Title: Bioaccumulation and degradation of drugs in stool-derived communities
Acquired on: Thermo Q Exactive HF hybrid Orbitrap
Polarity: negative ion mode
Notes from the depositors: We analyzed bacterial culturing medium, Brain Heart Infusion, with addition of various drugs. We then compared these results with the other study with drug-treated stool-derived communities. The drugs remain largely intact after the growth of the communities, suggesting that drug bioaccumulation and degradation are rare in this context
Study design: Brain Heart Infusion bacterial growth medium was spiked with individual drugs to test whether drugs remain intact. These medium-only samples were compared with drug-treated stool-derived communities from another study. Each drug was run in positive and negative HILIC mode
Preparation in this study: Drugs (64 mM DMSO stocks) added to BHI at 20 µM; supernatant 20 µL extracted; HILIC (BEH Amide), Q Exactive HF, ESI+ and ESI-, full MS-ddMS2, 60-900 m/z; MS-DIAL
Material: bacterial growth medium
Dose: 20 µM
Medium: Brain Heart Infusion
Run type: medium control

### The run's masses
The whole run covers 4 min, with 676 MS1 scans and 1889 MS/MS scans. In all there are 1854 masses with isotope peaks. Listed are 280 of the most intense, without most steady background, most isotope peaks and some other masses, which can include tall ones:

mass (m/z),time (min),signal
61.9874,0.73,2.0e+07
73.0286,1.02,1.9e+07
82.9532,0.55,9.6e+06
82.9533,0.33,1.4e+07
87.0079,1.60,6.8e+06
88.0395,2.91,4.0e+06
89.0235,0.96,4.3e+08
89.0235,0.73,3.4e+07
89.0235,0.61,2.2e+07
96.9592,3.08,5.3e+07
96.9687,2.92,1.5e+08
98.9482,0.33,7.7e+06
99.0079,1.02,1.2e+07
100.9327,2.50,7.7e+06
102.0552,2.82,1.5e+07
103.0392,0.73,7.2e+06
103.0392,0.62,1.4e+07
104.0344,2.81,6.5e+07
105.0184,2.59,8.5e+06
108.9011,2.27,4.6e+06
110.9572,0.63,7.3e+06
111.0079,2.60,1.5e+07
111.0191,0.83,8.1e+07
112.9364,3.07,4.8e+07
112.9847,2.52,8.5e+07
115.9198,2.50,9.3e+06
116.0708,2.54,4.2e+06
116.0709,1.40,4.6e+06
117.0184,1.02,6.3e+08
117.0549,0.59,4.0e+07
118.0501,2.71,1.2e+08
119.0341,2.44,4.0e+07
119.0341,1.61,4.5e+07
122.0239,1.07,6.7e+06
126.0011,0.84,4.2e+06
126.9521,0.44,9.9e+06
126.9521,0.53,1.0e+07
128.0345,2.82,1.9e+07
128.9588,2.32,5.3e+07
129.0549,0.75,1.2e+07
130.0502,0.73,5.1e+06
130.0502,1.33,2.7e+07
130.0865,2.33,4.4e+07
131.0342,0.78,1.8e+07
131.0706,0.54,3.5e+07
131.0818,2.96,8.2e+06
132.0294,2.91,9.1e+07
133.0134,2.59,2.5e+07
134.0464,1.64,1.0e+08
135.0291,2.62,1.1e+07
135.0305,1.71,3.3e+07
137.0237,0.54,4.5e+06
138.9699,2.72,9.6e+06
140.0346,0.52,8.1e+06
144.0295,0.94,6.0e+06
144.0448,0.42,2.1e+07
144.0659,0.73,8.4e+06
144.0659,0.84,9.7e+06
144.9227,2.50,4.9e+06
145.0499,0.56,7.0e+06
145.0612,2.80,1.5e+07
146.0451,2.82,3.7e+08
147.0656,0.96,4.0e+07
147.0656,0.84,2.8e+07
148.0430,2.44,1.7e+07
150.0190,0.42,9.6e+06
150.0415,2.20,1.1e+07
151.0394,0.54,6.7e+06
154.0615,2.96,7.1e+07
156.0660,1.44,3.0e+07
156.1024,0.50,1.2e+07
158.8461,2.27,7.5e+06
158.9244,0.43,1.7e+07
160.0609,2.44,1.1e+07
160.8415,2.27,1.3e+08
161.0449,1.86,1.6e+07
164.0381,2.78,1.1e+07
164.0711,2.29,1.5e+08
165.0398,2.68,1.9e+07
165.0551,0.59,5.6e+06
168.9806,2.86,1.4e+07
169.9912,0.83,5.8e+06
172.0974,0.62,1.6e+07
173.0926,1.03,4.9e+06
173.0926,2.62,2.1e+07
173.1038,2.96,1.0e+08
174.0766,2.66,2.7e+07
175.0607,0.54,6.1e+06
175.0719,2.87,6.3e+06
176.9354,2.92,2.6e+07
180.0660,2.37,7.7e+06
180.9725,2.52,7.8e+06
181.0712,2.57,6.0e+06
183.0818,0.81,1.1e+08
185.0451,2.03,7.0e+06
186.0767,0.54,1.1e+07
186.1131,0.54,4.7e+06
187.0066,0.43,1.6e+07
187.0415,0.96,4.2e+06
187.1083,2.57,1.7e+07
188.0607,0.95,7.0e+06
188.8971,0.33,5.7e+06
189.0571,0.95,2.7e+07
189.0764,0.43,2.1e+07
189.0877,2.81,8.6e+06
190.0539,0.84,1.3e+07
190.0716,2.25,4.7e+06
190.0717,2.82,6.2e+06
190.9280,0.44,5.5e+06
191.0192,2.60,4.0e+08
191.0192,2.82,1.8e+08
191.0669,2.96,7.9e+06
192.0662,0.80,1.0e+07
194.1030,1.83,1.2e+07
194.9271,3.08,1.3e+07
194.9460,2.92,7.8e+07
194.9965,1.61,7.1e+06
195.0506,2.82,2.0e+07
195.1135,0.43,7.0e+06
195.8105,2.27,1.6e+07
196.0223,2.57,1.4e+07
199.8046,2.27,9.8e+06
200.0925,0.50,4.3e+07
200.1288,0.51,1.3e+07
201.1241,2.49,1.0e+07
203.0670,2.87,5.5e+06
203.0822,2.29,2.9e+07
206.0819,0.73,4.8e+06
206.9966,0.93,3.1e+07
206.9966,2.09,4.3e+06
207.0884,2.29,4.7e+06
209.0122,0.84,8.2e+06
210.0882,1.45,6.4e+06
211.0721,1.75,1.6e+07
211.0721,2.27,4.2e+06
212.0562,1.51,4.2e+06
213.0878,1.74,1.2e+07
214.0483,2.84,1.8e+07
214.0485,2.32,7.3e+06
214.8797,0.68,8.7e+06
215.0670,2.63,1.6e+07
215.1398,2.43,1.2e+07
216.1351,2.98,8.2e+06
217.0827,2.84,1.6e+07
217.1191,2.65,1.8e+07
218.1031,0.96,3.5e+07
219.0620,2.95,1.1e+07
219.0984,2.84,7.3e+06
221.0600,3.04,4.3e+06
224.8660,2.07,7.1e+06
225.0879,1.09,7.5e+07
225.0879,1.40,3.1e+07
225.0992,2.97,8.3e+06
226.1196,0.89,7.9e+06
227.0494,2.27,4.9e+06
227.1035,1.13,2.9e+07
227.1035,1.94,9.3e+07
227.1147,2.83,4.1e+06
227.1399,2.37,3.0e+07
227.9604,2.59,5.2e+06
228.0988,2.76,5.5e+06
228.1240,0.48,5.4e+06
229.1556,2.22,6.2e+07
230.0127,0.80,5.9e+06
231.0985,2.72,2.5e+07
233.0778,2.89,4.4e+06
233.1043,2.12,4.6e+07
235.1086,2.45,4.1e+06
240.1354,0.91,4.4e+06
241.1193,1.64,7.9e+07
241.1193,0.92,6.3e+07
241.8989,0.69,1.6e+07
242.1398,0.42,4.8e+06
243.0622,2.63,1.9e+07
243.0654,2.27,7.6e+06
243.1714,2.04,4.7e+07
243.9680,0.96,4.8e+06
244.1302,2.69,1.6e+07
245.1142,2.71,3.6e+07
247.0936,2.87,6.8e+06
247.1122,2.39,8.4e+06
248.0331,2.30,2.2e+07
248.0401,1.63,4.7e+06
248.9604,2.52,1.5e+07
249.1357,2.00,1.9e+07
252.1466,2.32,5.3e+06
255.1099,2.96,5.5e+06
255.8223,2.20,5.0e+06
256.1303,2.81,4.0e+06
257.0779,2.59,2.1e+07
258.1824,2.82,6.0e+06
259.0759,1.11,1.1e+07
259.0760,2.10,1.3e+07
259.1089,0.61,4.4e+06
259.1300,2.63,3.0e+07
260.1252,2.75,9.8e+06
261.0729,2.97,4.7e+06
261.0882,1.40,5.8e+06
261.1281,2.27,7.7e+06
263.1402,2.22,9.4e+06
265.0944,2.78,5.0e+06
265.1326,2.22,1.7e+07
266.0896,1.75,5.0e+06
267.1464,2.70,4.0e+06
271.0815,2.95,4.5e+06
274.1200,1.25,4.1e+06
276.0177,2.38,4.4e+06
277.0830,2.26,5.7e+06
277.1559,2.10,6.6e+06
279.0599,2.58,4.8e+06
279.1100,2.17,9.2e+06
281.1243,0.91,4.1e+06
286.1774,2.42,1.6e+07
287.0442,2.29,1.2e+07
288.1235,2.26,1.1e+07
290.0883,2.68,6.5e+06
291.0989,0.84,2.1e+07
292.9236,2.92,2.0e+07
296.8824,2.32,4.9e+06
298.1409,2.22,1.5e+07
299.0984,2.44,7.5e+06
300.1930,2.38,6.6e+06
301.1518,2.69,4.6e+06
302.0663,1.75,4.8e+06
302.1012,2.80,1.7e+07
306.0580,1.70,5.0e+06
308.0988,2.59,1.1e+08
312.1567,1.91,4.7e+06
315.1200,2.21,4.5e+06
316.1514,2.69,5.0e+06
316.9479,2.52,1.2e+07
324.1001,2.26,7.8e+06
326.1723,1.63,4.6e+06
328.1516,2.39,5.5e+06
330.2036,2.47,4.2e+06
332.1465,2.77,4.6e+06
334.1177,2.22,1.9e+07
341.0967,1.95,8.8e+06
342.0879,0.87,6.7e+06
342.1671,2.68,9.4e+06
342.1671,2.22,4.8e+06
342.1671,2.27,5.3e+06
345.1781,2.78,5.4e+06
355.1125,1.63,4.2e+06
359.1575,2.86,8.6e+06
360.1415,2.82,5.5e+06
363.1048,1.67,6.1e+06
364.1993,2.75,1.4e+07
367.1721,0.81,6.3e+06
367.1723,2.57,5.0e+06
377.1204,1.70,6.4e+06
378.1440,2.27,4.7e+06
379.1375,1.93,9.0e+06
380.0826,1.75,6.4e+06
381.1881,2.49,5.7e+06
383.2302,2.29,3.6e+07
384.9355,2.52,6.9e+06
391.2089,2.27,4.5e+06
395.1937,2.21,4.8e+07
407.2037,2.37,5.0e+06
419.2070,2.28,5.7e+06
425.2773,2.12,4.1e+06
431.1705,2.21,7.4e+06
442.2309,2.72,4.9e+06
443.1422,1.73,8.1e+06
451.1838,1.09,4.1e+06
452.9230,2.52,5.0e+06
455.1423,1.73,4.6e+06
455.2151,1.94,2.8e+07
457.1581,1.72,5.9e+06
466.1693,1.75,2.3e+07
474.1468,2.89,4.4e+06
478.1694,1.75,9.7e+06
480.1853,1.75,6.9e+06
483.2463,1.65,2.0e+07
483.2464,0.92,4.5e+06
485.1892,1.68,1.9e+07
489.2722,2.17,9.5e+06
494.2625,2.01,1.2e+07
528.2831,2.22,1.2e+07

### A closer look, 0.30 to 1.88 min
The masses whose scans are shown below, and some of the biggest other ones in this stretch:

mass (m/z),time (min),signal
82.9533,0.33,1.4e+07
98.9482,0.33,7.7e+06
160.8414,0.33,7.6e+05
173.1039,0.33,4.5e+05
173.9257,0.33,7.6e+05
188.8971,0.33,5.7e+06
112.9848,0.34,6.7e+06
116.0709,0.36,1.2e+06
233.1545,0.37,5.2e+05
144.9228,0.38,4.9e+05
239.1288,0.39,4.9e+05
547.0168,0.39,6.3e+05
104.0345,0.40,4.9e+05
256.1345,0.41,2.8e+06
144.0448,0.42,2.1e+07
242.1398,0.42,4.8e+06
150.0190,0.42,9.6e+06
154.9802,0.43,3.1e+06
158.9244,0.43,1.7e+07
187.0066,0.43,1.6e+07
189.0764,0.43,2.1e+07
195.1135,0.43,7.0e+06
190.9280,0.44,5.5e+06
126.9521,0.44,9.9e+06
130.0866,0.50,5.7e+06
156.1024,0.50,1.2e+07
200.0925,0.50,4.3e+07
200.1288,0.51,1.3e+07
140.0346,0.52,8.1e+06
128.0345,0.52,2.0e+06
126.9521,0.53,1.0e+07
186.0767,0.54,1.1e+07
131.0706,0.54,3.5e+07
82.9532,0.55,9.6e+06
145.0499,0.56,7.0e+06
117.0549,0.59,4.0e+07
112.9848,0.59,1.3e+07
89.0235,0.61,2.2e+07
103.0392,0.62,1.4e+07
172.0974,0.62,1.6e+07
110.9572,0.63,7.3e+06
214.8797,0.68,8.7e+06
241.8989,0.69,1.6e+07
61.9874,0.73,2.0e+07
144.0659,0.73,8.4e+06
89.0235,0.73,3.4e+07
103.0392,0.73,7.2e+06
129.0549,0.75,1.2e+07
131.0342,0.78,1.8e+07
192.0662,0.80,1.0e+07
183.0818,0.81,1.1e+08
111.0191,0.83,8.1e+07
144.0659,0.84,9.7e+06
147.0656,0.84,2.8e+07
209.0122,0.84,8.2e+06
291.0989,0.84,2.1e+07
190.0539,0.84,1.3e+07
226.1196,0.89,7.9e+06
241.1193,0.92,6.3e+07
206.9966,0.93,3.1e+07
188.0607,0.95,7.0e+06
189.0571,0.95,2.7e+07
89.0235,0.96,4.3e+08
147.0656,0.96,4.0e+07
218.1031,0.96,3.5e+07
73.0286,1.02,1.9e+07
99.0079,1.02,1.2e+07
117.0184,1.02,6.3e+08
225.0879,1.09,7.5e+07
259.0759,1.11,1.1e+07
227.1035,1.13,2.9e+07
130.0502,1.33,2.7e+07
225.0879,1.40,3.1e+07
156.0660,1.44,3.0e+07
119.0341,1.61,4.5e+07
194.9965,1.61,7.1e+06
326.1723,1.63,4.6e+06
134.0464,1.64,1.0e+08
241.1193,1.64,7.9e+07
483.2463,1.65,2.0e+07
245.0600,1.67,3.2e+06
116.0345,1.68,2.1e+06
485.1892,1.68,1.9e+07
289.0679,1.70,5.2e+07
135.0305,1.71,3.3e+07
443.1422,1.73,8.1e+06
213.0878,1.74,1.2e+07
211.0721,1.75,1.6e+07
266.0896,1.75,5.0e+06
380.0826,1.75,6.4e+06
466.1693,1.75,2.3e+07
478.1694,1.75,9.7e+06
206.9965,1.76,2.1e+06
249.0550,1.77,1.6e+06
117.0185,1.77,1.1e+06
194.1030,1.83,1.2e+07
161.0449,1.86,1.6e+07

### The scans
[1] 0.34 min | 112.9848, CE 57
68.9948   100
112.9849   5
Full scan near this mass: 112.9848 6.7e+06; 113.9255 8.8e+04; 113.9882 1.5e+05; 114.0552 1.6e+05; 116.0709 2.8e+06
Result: [M-H]- of C2HF3O2, probably Trifluoroacetic acid, O=C(O)C(F)(F)F. Likely class: Carboxylic acids and derivatives. This scan alone may not settle the call.
Chance of each structure for C2HF3O2 [M-H]-: Trifluoroacetic acid, O=C(O)C(F)(F)F: 78%; not listed: 22%
Peak assignments: 112.9849 precursor; 68.9948 CF3- (CO2 lost)

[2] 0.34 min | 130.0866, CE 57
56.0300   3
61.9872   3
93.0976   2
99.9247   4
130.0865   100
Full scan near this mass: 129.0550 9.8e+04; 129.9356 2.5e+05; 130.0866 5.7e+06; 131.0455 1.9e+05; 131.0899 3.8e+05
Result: Tentative composition C6H12NO2-.

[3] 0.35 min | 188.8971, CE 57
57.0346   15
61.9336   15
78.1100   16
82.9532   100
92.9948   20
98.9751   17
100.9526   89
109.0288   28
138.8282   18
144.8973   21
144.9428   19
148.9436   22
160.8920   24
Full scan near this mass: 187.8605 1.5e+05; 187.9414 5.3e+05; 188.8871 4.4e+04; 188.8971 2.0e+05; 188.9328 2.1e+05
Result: Likely inorganic or metal-containing ion. The spectrum may be mixed.

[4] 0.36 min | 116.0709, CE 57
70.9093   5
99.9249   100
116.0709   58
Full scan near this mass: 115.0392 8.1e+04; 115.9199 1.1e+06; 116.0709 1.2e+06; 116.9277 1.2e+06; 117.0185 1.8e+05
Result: Ion formula C5H10NO2-; adduct and structure open. This scan alone may not settle the call. The spectrum may be mixed.

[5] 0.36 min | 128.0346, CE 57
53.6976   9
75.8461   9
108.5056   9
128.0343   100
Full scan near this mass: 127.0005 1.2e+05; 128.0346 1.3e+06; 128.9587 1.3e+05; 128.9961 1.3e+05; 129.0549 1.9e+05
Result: Ion formula C5H6NO3-; adduct and structure open. This scan alone may not settle the call.

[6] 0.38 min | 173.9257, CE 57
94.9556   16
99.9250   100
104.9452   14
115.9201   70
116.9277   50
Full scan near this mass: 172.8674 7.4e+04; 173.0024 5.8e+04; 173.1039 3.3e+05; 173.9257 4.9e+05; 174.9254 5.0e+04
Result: Likely metal adduct ion.

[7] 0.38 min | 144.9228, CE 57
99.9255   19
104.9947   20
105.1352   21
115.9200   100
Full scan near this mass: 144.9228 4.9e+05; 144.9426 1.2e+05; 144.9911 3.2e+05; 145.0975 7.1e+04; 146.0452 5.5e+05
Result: Likely inorganic or metal-containing ion. The spectrum may be mixed.

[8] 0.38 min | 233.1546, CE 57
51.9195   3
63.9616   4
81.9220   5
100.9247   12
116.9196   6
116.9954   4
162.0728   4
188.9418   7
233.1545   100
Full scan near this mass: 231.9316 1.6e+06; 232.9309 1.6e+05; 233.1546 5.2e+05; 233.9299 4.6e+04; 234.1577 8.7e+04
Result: Tentative composition C15H21O2-. This scan alone may not settle the call.

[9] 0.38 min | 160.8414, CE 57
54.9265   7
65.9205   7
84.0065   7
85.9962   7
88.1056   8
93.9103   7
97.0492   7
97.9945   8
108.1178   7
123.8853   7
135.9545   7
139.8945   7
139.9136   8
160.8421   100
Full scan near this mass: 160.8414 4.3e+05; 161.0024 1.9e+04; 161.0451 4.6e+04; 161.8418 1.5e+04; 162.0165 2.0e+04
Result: Likely inorganic or metal-containing ion. This scan alone may not settle the call.

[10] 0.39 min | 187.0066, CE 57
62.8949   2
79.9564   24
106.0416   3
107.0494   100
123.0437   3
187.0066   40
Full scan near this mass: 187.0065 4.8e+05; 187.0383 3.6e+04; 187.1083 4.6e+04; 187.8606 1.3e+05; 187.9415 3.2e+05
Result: [M-H]- of C7H8O4S, probably p-Cresol sulfate, Cc1ccc(OS(=O)(=O)O)cc1.
Chance of each structure for C7H8O4S [M-H]-: p-Cresol sulfate, Cc1ccc(OS(=O)(=O)O)cc1: 73%; o-cresol sulfate, Cc1ccccc1OS(=O)(=O)O: 5%; not listed: 22%
Peak assignments: 187.0066 precursor; 107.0494 C7H7O- (piece *Oc1ccc(C)cc1)

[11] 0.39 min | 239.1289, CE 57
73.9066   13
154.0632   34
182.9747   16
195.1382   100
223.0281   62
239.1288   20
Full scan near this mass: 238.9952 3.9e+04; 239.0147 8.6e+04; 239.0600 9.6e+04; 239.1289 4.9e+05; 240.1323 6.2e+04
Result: Ion C13H19O4-, likely [M-H]- of C13H20O4; structure open. This scan alone may not settle the call.
Chance of each structure for C13H20O4 [M-H]-: CC(C)CC(=O)C1=C(O)C(CC(C)C)OC1=O: 18%; not listed: 82%
Peak assignments: 239.1288 precursor; 195.1382 C12H19O2- (CO2 lost)

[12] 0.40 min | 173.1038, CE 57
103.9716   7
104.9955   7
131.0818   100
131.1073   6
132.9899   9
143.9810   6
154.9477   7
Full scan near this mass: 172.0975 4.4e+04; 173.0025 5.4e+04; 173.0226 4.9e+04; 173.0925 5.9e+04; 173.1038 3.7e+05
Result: Tentatively Arginine, NC(N)=NCCCC(N)C(=O)O (C6H14N4O2, [M-H]-).
Chance of each structure for C6H14N4O2 [M-H]-: Arginine, NC(N)=NCCCC(N)C(=O)O: 64%; not listed: 36%
Peak assignments: 131.0818 C5H11N2O2- (CH2N2 lost)

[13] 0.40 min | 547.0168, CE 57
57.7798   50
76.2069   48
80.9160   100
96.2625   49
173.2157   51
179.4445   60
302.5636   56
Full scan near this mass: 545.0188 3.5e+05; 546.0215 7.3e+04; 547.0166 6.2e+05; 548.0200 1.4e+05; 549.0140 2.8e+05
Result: Tentative composition C20H19O14S2-. This ion alone may not settle the call. Much of the strong signal is not assigned to this ion.

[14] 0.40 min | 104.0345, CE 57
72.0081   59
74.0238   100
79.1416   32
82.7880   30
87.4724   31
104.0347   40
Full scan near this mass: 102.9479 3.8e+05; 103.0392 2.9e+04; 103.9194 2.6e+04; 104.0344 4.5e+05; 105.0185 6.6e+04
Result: Tentatively SERINE, NC(CO)C(=O)O (C3H7NO3, [M-H]-). This scan alone may not settle the call.
Chance of each structure for C3H7NO3 [M-H]-: SERINE, NC(CO)C(=O)O: 69%; 2,3-dihydroxypropanamide, NC(=O)C(O)CO: 8%; not listed: 23%
Peak assignments: 104.0347 precursor; 74.0238 C2H4NO2- (CH2O lost); 72.0081 C2H2NO2- (CH4O lost)

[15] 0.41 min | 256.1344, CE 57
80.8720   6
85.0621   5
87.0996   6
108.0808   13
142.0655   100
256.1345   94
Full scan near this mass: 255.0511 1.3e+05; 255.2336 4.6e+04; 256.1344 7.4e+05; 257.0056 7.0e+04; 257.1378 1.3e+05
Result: Ion C16H18NO2-, likely [M-H]- of C16H19NO2; structure open.
Peak assignments: 256.1345 precursor; 142.0655 C10H8N-; 108.0808 C7H10N-

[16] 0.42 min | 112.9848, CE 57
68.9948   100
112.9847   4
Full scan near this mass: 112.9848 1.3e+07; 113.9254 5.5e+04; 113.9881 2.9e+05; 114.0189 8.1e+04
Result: [M-H]- of C2HF3O2, probably Trifluoroacetic acid, O=C(O)C(F)(F)F. This scan alone may not settle the call.
Chance of each structure for C2HF3O2 [M-H]-: Trifluoroacetic acid, O=C(O)C(F)(F)F: 77%; not listed: 23%
Peak assignments: 112.9847 precursor; 68.9948 CF3- (CO2 lost)

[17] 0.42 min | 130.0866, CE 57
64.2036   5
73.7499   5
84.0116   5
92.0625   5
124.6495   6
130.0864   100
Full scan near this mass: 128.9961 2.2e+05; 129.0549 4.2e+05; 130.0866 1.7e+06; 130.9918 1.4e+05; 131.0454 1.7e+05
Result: Tentative composition C6H12NO2-. This scan alone may not settle the call.

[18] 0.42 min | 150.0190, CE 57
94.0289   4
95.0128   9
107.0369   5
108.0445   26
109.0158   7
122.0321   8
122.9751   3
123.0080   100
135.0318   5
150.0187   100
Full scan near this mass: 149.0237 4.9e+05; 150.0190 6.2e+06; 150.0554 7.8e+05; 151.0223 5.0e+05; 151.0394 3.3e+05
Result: Tentative composition C7H4NO3-.
Chance of each structure for C7H5NO3 [M-H]-: N-(3,6-dioxocyclohexa-1,4-dien-1-yl)formamide, O=CNC1=CC(=O)C=CC1=O: 7%; 1,3-benzoxazole-4,7-diol, Oc1ccc(O)c2ocnc12: 6%; O=CNC1=CC(=O)C(=O)C=C1 (in silico): 5%; 1,3-benzoxazole-6,7-diol, Oc1ccc2ncoc2c1O: 3%; not listed: 79%
Peak assignments: 150.0187 precursor; 95.0128 C5H3O2- (C2HNO lost)

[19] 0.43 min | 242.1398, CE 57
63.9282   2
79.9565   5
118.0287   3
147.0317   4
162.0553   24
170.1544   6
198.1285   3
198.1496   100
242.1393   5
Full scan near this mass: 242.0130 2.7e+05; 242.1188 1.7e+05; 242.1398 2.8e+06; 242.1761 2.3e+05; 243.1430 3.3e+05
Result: Tentative composition C12H20NO4-.
Peak assignments: 242.1393 precursor; 198.1496 C11H20NO2- (CO2 lost); 170.1544 C10H20NO- (C2O3 lost); 162.0553 C9H8NO2-

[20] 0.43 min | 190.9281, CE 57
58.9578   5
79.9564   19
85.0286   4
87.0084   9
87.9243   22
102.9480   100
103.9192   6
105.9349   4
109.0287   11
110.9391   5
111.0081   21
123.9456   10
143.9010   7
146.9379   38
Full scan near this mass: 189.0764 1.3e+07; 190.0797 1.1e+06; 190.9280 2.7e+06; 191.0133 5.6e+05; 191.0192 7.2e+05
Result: Likely inorganic or metal-containing ion.

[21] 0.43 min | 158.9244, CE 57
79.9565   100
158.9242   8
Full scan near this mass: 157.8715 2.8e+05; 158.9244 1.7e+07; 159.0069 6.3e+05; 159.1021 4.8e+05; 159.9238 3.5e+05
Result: [M-H]- of CH4O3S3, probably (sulfodisulfanyl)methane, CSSS(=O)(=O)O.
Chance of each structure for CH4O3S3 [M-H]-: (sulfodisulfanyl)methane, CSSS(=O)(=O)O: 78%; not listed: 22%

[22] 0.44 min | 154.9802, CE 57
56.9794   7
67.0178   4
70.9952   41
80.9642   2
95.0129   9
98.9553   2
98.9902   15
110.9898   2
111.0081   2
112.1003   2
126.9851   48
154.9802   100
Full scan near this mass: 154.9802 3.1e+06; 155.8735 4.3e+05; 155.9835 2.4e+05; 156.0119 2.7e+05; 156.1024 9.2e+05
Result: Ion C6H3O3S-, likely [M-H]- of C6H4O3S; structure open.
Chance of each structure for C6H4O3S [M-H]-: 2-hydroxy-6-sulfanylcyclohexa-2,5-diene-1,4-dione, O=C1C=C(O)C(=O)C(S)=C1: 19%; 2-hydroxy-3-sulfanylcyclohexa-2,5-diene-1,4-dione, O=C1C=CC(=O)C(S)=C1O: 19%; thieno[3,2-b]furan-2,5-diol, Oc1cc2sc(O)cc2o1: 4%; not listed: 58%
Peak assignments: 154.9802 precursor; 126.9851 C5H3O2S- (CO lost); 111.0081 C5H3O3- (CS lost); 110.9898 C5H3OS- (CO2 lost); 98.9902 C4H3OS- (C2O2 lost); 95.0129 C5H3O2- (COS lost); 70.9952 C3H3S- (C3O3 lost); 67.0178 C4H3O- (C2O2S lost); 56.9794 C2HS- (C4H2O3 lost)

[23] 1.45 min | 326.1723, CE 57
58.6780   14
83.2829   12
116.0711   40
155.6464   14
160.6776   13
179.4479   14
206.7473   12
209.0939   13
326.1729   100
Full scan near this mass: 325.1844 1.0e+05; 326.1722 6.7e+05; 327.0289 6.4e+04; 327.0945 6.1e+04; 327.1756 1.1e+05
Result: Ion formula C15H24N3O5-; adduct and structure open. This scan alone may not settle the call.

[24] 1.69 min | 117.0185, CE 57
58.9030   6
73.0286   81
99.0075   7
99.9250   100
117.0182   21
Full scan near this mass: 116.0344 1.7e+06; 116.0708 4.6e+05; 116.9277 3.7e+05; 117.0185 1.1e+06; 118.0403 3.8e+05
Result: [M-H]- of C4H6O4, probably Succinic acid, O=C(O)CCC(=O)O.

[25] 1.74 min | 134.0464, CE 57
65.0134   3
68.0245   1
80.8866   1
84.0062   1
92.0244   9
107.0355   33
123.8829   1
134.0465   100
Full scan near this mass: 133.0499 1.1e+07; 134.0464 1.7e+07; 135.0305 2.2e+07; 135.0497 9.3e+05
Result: Tentatively Adenine, Nc1nc[nH]c2ncnc1-2 (C5H5N5, [M-H]-). This scan alone may not settle the call.
Chance of each structure for C5H5N5 [M-H]-: Adenine, Nc1nc[nH]c2ncnc1-2: 61%; not listed: 39%
Peak assignments: 134.0465 precursor; 107.0355 C4H3N4- (HCN lost); 92.0244 C4H2N3- (CH2N2 lost); 65.0134 C3HN2- (C2H3N3 lost)

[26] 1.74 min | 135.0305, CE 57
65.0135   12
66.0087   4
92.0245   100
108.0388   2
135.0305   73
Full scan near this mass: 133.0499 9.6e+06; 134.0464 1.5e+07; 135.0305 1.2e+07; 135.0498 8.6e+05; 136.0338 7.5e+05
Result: Ion formula C5H3N4O-; adduct and structure open. Likely class: Imidazopyrimidines.
Peak assignments: 135.0305 precursor; 92.0245 C4H2N3- (HNCO lost); 65.0135 C3HN2- (C2H2N2O lost)

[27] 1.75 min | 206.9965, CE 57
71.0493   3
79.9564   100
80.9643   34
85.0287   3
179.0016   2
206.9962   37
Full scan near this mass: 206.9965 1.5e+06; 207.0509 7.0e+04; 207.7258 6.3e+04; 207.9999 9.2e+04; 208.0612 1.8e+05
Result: Tentative composition C6H7O6S-.
Peak assignments: 206.9962 precursor; 80.9643 HO3S-

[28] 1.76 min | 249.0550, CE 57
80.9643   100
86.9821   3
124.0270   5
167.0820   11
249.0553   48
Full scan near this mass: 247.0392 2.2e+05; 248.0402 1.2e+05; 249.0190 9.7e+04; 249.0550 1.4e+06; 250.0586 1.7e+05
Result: Ion C8H13N2O5S-, likely [M-H]- of C8H14N2O5S; structure open.
Chance of each structure for C8H14N2O5S [M-H]-: CC(C)C1NC(=O)C(CS(=O)(=O)O)NC1=O (in silico): 16%; not listed: 84%
Peak assignments: 249.0553 precursor; 167.0820 C8H11N2O2- (H2O3S lost); 80.9643 HO3S-

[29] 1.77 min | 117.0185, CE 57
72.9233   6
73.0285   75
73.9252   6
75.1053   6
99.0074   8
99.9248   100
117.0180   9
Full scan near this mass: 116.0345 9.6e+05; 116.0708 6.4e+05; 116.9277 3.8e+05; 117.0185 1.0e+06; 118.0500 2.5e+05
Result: [M-H]- of C4H6O4, probably Succinic acid, O=C(O)CCC(=O)O.

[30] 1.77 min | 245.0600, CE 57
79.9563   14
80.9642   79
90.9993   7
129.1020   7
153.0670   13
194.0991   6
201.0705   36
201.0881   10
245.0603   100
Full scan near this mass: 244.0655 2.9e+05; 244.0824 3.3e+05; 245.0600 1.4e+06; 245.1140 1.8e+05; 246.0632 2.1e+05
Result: Precursor loses CO2 to 201.0705. Ranked ion formulas (unconfirmed): C9H13N2O4S- 0.69. If right, neutral C9H14N2O4S, [M-H]-. Under C9H13N2O4S-: fragment formulas: 201.0881 C8H13N2O4-, 201.0705 C8H13N2O2S-, 153.0670 C7H9N2O2-, 129.1020 C6H13N2O-, 80.9642 HO3S-. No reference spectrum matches.

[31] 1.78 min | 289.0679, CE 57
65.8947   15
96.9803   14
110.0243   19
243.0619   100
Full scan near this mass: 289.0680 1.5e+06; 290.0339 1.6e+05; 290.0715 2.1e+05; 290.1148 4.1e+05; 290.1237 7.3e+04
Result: Tentative composition C11H9N6O4-.
Peak assignments: 243.0619 C10H7N6O2- (CH2O2 lost); 110.0243 C5H4NO2-

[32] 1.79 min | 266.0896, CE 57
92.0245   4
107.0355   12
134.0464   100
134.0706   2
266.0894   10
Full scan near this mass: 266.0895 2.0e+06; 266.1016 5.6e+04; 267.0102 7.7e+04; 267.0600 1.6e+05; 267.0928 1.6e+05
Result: [M-H]- of C10H13N5O4, probably Adenosine, Nc1ncnc2c1ncn2C1OC(CO)C(O)C1O.
Chance of each structure for C10H13N5O4 [M-H]-: Adenosine, Nc1ncnc2c1ncn2C1OC(CO)C(O)C1O: 78%; not listed: 22%
Peak assignments: 266.0894 precursor; 134.0464 C5H4N5- deprotonated adenine; 92.0245 C4H2N3-

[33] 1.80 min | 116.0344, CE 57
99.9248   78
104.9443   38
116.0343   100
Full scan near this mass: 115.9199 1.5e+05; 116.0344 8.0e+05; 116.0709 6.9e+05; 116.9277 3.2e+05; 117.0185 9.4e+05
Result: Ion formula C4H6NO3-; adduct and structure open. This scan alone may not settle the call. The spectrum may be mixed.

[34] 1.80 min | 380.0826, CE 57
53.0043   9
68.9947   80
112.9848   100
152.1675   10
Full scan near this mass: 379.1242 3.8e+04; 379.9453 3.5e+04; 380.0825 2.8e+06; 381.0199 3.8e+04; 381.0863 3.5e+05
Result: Comes out with scan 32, and the two masses fit one molecule, C10H13N5O4, as [M-H]- there and [M+CF3COO]- here. [M+CF3COO]- of C10H13N5O4, probably Adenosine, Nc1ncnc2c1ncn2C1OC(CO)C(O)C1O. This ion alone may not settle the call.
Peak assignments: 112.9848 C2F3O2-; 68.9947 CF3-

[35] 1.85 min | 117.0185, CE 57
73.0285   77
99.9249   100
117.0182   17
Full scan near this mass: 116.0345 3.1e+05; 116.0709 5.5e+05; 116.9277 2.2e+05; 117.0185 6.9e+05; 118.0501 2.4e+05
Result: Ion formula C4H5O4-; adduct and structure open.

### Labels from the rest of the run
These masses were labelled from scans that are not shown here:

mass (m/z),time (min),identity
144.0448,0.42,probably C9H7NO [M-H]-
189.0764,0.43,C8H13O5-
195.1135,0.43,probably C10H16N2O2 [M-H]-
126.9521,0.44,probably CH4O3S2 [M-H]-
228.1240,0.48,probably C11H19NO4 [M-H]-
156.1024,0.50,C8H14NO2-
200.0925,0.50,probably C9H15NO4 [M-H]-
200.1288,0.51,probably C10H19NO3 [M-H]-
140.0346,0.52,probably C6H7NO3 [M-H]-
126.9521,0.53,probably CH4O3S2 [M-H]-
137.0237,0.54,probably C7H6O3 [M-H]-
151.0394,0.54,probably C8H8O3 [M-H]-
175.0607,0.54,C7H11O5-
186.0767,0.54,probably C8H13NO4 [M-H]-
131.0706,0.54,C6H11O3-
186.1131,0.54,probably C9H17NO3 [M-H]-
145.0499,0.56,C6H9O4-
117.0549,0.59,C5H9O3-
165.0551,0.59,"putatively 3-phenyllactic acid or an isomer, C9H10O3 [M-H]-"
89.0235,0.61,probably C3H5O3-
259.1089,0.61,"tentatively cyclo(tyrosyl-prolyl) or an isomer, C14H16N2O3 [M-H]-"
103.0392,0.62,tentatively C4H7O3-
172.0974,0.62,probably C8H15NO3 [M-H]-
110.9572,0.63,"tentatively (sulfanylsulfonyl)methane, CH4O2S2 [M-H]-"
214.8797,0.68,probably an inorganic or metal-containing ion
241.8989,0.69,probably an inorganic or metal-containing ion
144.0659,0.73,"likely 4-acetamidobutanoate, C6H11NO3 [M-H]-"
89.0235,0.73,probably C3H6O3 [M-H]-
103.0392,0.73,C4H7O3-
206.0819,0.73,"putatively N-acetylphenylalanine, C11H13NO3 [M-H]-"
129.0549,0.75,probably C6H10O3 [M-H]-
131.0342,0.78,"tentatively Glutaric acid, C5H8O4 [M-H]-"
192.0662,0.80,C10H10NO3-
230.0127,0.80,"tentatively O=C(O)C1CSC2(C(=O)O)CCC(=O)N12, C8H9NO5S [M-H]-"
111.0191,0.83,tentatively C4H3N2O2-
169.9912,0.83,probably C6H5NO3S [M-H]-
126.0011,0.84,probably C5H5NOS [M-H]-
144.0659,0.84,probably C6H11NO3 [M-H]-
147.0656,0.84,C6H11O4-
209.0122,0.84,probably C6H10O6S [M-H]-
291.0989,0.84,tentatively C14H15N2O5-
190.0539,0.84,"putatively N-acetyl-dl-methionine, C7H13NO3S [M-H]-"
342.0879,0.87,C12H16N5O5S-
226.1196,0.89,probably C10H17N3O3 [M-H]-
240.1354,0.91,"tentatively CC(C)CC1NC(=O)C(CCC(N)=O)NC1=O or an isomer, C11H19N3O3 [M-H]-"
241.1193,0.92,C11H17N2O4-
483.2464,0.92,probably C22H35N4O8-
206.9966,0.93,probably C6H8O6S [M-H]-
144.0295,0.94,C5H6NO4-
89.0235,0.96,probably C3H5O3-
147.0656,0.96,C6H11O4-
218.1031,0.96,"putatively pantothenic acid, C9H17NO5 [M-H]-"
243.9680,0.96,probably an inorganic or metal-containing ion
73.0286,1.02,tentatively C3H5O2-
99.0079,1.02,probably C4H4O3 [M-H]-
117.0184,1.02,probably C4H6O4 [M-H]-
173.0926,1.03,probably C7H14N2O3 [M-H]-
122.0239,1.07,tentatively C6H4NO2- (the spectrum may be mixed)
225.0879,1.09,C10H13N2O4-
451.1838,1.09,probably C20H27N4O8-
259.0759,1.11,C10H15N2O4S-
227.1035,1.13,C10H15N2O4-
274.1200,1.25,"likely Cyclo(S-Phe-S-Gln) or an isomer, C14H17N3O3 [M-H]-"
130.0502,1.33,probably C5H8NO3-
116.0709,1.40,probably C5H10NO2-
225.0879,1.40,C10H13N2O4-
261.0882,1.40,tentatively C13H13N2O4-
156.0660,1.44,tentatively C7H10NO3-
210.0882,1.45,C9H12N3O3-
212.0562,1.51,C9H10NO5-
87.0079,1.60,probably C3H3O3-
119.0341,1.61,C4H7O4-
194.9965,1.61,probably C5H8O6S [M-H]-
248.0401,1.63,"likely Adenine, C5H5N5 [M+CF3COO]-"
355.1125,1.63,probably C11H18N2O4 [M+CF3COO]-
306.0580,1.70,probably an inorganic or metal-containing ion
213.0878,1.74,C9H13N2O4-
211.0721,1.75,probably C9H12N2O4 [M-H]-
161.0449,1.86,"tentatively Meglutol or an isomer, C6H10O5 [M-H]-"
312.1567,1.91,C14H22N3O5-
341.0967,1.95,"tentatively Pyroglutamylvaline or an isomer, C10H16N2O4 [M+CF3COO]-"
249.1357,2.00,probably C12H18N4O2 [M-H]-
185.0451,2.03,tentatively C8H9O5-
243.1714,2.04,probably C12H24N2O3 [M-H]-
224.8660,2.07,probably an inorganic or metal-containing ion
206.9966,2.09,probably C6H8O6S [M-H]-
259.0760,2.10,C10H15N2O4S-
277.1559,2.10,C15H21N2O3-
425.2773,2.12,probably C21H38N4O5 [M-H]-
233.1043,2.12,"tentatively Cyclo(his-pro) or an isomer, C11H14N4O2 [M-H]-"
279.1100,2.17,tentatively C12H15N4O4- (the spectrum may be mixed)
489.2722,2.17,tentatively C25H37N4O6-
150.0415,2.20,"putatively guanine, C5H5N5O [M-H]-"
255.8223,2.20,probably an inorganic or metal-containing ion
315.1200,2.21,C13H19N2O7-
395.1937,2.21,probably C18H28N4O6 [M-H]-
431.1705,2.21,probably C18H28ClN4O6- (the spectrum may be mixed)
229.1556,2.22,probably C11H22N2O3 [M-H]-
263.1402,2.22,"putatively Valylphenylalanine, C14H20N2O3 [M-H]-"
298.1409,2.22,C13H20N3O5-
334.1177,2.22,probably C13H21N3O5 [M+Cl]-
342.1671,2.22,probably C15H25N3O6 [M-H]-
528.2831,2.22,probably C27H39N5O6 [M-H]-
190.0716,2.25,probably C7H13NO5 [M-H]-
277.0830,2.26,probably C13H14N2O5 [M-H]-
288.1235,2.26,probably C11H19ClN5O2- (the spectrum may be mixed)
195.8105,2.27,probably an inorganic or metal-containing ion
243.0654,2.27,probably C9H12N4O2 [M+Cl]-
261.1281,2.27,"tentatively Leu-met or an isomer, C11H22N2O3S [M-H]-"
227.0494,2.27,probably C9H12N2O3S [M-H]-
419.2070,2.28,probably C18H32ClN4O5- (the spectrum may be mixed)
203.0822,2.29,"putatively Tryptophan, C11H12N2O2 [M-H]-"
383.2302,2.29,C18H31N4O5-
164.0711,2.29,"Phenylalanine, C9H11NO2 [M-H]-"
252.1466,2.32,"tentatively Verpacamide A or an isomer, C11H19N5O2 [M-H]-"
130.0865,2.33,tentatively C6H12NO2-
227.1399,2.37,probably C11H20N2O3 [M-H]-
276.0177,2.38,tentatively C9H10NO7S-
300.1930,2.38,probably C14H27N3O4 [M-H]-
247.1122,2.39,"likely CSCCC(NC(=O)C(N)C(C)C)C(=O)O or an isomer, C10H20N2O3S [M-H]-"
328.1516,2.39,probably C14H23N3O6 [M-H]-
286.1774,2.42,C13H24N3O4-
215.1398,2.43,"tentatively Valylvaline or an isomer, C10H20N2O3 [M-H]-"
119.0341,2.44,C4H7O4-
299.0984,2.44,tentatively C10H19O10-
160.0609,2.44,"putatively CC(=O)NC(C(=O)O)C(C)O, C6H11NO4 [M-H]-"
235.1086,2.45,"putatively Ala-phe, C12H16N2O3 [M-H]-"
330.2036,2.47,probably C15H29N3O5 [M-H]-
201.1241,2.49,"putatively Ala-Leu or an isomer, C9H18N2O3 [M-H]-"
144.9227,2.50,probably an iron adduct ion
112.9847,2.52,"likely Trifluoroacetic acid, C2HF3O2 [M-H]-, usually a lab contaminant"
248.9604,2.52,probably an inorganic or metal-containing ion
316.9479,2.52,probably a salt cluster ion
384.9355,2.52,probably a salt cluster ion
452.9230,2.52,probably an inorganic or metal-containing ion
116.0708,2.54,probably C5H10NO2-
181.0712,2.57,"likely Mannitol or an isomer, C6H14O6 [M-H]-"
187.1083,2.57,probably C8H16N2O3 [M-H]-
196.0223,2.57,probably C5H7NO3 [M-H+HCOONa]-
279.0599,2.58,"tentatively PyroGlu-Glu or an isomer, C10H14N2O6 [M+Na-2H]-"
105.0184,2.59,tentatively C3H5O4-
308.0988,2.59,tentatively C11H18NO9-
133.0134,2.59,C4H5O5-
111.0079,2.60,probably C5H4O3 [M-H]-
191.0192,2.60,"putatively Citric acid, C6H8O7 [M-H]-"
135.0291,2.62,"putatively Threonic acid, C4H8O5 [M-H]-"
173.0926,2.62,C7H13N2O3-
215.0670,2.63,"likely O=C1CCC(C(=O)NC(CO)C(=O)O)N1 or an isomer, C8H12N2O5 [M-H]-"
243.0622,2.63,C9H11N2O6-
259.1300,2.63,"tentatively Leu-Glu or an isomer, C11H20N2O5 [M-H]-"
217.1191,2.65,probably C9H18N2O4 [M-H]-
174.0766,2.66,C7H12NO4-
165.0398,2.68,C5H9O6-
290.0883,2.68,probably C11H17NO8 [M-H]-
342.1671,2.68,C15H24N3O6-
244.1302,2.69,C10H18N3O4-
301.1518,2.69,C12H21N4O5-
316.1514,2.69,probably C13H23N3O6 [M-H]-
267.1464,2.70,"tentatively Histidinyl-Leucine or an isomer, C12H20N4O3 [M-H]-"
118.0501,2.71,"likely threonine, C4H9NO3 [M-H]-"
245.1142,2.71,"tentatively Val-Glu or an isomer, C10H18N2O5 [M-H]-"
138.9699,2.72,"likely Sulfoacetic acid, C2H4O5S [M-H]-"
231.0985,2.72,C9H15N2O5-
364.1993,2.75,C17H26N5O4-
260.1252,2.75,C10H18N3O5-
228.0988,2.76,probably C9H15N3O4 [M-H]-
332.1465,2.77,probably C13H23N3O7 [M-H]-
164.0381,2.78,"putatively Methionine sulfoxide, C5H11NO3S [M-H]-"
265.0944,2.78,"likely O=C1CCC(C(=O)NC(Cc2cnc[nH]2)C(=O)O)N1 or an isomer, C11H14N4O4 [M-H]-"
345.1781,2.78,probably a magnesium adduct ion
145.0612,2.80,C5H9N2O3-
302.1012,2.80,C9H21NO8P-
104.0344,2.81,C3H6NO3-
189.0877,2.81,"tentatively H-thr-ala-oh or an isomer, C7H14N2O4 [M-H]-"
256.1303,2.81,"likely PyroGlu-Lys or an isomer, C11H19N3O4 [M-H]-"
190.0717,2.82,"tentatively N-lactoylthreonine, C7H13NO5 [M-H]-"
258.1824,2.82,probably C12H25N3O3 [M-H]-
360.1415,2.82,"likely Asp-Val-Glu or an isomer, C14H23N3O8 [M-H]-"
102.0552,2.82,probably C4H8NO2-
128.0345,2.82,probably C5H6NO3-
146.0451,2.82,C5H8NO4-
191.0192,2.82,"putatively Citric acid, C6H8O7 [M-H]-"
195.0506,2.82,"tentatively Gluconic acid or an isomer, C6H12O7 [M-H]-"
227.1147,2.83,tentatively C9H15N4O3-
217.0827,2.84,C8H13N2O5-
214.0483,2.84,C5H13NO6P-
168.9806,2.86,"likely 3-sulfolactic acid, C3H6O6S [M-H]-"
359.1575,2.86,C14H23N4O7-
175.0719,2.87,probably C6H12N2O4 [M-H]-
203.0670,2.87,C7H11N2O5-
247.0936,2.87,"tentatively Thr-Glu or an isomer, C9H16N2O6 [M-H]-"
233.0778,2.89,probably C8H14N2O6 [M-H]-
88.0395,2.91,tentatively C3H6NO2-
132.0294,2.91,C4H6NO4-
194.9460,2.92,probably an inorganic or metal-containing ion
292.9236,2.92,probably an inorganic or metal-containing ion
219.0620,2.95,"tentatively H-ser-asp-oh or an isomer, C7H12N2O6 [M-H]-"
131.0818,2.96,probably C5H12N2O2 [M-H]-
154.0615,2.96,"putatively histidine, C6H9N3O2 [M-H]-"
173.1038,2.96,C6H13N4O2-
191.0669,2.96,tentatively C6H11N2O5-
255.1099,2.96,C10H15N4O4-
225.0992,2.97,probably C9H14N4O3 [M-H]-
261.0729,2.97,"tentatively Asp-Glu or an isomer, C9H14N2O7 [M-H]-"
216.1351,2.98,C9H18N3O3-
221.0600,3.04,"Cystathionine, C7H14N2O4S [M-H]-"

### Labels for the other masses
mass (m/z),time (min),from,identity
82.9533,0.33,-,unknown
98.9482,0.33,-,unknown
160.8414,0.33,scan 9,probably an inorganic or metal-containing ion
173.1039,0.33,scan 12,"tentatively Arginine, C6H14N4O2 [M-H]-"
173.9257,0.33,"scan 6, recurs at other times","probably a metal adduct ion (perhaps background, or a peak's tail)"
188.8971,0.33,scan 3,probably an inorganic or metal-containing ion
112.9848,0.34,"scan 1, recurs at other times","likely Trifluoroacetic acid, C2HF3O2 [M-H]-, usually a lab contaminant (perhaps background, or a peak's tail)"
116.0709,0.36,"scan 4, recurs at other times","probably C5H10NO2- (the spectrum may be mixed) (perhaps background, or a peak's tail)"
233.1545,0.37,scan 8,tentatively C15H21O2-
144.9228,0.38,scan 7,probably an inorganic or metal-containing ion
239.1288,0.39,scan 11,probably C13H20O4 [M-H]-
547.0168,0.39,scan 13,tentatively C20H19O14S2- (the spectrum may be mixed)
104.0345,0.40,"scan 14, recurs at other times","tentatively SERINE, C3H7NO3 [M-H]- (perhaps background, or a peak's tail)"
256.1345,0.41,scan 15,probably C16H19NO2 [M-H]-
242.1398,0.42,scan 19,tentatively C12H20NO4-
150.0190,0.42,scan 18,tentatively C7H4NO3-
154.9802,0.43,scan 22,probably C6H4O3S [M-H]-
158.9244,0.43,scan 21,"likely (sulfodisulfanyl)methane, CH4O3S3 [M-H]-"
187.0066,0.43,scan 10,"likely p-Cresol sulfate, C7H8O4S [M-H]-"
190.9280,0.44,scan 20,probably an inorganic or metal-containing ion
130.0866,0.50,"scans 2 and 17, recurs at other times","tentatively C6H12NO2- (perhaps background, or a peak's tail)"
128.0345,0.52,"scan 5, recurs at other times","probably C5H6NO3- (perhaps background, or a peak's tail)"
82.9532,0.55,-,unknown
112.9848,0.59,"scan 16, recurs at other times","likely Trifluoroacetic acid, C2HF3O2 [M-H]-, usually a lab contaminant (perhaps background, or a peak's tail)"
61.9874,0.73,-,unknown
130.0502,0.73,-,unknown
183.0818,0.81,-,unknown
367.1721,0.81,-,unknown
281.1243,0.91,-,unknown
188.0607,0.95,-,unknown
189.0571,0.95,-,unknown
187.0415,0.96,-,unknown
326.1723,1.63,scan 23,probably C15H24N3O5-
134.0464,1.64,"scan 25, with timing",probably [M-H]- of the molecule that gives 248.0401 (likely Adenine)
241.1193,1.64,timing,probably [M-H]- of the molecule that gives 355.1125 (C11H18N2O4)
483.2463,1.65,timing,probably [2M-H]- of the molecule that gives 355.1125 (C11H18N2O4)
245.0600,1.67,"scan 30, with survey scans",probably an isotope peak of 243.0622
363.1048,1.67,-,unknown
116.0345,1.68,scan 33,probably C4H6NO3- (the spectrum may be mixed)
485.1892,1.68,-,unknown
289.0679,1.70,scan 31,tentatively C11H9N6O4-
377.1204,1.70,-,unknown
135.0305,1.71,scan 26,C5H3N4O-
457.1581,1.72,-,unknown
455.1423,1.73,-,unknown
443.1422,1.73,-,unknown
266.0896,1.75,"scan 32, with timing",probably [M-H]- of the molecule that gives 380.0826 (likely Adenosine)
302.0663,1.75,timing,probably [M+Cl]- of the molecule that gives 380.0826 (likely Adenosine)
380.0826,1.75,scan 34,"likely Adenosine, C10H13N5O4 [M+CF3COO]-"
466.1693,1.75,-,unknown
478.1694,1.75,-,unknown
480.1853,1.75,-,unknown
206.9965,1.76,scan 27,tentatively C6H7O6S-
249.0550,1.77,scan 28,probably C8H14N2O5S [M-H]-
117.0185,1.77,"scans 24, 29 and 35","likely Succinic acid, C4H6O4 [M-H]-"
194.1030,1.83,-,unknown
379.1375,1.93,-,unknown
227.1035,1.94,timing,probably [M-H]- of the molecule that gives 341.0967 (tentatively Pyroglutamylvaline or an isomer)
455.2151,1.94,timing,probably [2M-H]- of the molecule that gives 341.0967 (tentatively Pyroglutamylvaline or an isomer)
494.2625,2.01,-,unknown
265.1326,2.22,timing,probably [M+Cl]- of the molecule that gives 229.1556 (C11H22N2O3)
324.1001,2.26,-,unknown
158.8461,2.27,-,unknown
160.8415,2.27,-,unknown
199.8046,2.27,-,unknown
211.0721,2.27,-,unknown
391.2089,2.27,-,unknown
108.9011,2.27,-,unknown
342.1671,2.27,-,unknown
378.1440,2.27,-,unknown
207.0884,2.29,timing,probably [M-H]- of the molecule that gives 243.0654 (C9H12N4O2)
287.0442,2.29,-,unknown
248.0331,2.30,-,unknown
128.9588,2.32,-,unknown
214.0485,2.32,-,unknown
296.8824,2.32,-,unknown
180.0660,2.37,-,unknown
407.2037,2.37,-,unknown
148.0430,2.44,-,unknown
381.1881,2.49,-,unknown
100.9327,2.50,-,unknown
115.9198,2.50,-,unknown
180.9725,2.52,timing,"probably [M-H+HCOONa]- of the molecule that gives 112.9847 (likely Trifluoroacetic acid), usually a lab contaminant"
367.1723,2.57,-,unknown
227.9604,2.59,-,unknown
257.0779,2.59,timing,probably [M-H]- of the molecule that gives 279.0599 (tentatively PyroGlu-Glu or an isomer)
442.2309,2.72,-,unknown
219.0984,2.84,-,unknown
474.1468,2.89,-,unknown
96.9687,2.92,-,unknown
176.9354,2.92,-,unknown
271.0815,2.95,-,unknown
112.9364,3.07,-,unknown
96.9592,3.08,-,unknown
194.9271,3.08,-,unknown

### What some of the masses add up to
- At 1.63 min, 2 masses probably come from one molecule, likely Adenine (C5H5N5): 248.0401 [M+CF3COO]- and 134.0464 [M-H]-.
- At 1.63 min, 3 masses probably come from one molecule, C11H18N2O4: 355.1125 [M+CF3COO]-, 241.1193 [M-H]- and 483.2463 [2M-H]-.
- At 1.75 min, 3 masses probably come from one molecule, likely Adenosine (C10H13N5O4): 380.0826 [M+CF3COO]-, 266.0896 [M-H]- and 302.0663 [M+Cl]-.
- At 1.95 min, 3 masses probably come from one molecule, tentatively Pyroglutamylvaline or an isomer (C10H16N2O4): 341.0967 [M+CF3COO]-, 227.1035 [M-H]- and 455.2151 [2M-H]-.
- At 2.22 min, 2 masses probably come from one molecule, C11H22N2O3: 229.1556 [M-H]- and 265.1326 [M+Cl]-.
- At 2.27 min, 2 masses probably come from one molecule, C9H12N4O2: 243.0654 [M+Cl]- and 207.0884 [M-H]-.
- At 2.52 min, 2 masses probably come from one molecule, likely Trifluoroacetic acid (C2HF3O2), usually a lab contaminant: 112.9847 [M-H]- and 180.9725 [M-H+HCOONa]-.
- At 2.58 min, 2 masses probably come from one molecule, tentatively PyroGlu-Glu or an isomer (C10H14N2O6): 279.0599 [M+Na-2H]- and 257.0779 [M-H]-.